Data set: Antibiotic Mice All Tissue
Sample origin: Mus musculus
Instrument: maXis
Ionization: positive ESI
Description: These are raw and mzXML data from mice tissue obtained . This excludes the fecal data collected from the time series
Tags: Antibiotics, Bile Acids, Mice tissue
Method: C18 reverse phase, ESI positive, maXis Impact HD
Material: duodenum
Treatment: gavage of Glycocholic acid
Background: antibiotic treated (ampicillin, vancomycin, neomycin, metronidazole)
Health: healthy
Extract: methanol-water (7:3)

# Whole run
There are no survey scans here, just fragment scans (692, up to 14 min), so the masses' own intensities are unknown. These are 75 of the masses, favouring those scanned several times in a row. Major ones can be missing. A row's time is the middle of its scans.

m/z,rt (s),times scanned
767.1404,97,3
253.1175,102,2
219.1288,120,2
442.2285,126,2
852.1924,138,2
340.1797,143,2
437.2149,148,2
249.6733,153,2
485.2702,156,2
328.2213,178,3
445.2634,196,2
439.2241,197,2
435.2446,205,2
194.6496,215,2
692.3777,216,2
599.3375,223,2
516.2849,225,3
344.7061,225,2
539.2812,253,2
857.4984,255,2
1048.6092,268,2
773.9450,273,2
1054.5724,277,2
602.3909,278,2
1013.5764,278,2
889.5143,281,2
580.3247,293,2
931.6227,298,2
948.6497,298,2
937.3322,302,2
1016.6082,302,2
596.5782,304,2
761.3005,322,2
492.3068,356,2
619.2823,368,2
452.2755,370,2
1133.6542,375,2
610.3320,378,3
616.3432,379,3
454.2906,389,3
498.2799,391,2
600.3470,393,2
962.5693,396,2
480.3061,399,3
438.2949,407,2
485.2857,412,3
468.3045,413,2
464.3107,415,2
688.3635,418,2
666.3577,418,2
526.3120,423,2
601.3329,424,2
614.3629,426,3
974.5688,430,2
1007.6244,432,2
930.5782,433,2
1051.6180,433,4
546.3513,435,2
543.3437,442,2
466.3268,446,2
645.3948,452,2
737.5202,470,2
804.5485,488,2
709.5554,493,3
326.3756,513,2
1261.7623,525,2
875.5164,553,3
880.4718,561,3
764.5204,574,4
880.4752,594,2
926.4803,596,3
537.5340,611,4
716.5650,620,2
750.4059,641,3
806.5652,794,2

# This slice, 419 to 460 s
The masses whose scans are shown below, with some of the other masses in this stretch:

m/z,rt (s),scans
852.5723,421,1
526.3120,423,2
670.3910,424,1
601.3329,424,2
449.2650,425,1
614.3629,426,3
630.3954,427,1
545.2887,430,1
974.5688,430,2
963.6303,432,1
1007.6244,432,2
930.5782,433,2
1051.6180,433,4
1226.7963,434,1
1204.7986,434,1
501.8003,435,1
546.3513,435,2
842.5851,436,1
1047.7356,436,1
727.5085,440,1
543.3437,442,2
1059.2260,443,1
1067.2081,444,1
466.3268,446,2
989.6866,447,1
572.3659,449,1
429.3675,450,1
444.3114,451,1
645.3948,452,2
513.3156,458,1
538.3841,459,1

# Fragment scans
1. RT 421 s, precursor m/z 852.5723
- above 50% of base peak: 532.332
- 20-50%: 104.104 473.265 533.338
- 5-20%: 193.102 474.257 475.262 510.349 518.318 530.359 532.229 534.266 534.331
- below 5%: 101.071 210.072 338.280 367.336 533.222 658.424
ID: Ion formula probably C47H83NO10P+. Confidence 0.57.
Assigned peaks:
338.280 = C17H41NO3P+
473.265 = C24H42O7P+
474.257 = C23H41NO7P+
475.262 = C20H44O10P+
530.359 = C28H53NO6P+
532.229 = C24H39NO10P+
534.331 = C30H49NO5P+

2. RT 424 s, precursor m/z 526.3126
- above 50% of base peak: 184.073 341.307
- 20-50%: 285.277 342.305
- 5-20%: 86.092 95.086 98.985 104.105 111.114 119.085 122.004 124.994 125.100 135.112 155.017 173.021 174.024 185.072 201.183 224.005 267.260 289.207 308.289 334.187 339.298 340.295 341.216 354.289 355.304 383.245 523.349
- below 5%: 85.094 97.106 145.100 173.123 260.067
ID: Ion formula probably C24H49NO9P+.

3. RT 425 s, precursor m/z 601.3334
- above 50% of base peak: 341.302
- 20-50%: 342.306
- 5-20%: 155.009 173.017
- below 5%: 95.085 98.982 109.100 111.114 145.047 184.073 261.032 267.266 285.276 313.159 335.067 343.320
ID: The ion is C27H54O12P+.

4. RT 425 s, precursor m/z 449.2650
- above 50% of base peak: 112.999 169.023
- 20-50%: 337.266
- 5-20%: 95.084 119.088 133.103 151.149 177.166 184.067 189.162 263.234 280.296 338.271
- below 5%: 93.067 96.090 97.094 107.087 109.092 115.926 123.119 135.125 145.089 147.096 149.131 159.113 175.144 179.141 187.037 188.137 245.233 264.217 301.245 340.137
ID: Ion formula probably C22H42O7P+. This scan alone may not settle the call.

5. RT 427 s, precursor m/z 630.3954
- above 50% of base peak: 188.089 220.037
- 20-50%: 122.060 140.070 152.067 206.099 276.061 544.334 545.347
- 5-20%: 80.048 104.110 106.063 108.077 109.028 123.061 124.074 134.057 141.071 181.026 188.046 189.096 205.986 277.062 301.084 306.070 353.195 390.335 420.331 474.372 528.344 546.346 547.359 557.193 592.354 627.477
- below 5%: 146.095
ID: Small ions: 140.070 C7H10NO2+, 122.060 C7H8NO+, 109.028 C6H5O2+. No confident formula. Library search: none.

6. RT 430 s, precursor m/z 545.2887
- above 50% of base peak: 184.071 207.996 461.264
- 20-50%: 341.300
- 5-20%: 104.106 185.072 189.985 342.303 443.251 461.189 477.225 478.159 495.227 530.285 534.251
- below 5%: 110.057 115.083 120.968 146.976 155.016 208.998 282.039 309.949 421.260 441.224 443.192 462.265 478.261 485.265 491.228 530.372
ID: Mass differences fit C5H8 to 477.225. Small ions: 104.106 C5H14NO+. No confident formula. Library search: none.

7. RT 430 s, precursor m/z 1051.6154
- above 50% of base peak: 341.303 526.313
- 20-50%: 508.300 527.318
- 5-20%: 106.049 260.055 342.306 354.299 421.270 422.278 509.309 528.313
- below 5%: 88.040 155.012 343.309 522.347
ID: The ion is C48H97N2O18P2+.

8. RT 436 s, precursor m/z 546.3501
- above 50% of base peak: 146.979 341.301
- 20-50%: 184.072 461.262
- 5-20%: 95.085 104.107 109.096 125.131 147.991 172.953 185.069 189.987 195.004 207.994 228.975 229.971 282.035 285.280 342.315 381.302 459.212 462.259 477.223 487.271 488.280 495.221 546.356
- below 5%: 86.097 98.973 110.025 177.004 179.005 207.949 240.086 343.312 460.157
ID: The ion is C26H54NNaO7P+.

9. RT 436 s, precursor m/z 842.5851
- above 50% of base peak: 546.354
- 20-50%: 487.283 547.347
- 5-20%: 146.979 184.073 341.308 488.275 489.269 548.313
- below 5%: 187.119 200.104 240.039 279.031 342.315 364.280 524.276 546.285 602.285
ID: Ion formula probably C46H85NO10P+. This scan alone may not settle the call. Confidence 0.74.
Assigned peaks:
184.073 = C5H15NO4P+
342.315 = C24H40N+
488.275 = C24H43NO7P+
546.354 = C28H53NO7P+

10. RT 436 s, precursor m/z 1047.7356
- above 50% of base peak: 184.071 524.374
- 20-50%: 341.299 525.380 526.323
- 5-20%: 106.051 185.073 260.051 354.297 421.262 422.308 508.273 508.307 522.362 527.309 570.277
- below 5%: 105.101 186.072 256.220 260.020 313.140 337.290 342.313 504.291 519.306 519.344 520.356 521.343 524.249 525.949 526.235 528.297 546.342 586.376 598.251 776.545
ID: Ion formula probably C52H109N2O14P2+.

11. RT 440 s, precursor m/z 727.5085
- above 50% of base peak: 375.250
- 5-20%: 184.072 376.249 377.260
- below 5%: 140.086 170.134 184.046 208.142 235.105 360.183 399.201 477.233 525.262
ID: Ion formula probably C42H72NaO8+. Confidence 0.86.
Assigned peaks:
375.250 = C23H35O4+

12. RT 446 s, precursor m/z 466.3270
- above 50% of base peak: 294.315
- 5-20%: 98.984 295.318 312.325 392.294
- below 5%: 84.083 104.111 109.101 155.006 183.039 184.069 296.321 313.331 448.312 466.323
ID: Likely the lipid LPE O-18:1 (C23H48NO6P, [M+H]+). This scan alone may not settle the call. Confidence 0.71.
Assigned peaks:
98.984 = H4O4P+
294.315 = C20H40N+ (C3H9O6P lost)
312.325 = C20H42NO+ (C3H7O5P lost)
466.323 = precursor

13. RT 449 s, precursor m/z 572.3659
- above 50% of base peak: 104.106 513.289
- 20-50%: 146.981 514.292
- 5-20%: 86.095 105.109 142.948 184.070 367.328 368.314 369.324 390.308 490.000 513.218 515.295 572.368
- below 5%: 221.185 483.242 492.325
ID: The ion is C28H56NNaO7P+. This scan alone may not settle the call.

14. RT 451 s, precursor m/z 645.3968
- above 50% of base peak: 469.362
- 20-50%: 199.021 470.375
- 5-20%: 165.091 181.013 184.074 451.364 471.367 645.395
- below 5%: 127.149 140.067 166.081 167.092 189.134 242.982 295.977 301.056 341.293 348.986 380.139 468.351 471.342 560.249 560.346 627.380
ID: Ion formula probably C35H58NaO9+. This scan alone may not settle the call. Confidence 0.66.
Assigned peaks:
165.091 = C10H13O2+
181.013 = C8H5O5+
199.021 = C6H8NaO6+
469.362 = C29H50NaO3+ (C6H8O6 lost)
470.375 = C31H50O3+•
645.395 = precursor

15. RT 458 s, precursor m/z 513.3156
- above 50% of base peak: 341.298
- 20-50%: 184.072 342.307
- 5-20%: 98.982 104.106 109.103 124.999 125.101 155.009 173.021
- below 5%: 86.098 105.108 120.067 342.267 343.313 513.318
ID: The ion is C24H50O9P+. This scan alone may not settle the call.

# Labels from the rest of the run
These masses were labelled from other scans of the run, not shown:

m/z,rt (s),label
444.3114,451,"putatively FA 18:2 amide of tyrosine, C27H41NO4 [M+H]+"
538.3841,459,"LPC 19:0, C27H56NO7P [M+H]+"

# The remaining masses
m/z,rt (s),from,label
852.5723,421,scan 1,tentatively C47H83NO10P+
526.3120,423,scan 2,tentatively C24H49NO9P+
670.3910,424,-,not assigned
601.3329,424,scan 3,probably C27H54O12P+
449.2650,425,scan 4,tentatively C22H42O7P+
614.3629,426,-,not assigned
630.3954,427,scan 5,not assigned
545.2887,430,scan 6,not assigned
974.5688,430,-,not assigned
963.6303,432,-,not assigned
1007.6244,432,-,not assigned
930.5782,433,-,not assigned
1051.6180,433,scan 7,probably C48H97N2O18P2+
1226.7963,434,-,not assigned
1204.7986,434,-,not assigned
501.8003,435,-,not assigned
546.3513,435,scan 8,probably C26H54NNaO7P+
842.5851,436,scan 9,tentatively C46H85NO10P+
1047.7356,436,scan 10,tentatively C52H109N2O14P2+
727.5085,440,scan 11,tentatively C42H72NaO8+
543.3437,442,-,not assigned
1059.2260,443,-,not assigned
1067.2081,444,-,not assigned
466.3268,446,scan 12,"likely LPE O-18:1, C23H48NO6P [M+H]+"
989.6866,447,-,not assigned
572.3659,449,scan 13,probably C28H56NNaO7P+
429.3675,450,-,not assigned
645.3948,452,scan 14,tentatively C35H58NaO9+
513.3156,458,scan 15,probably C24H50O9P+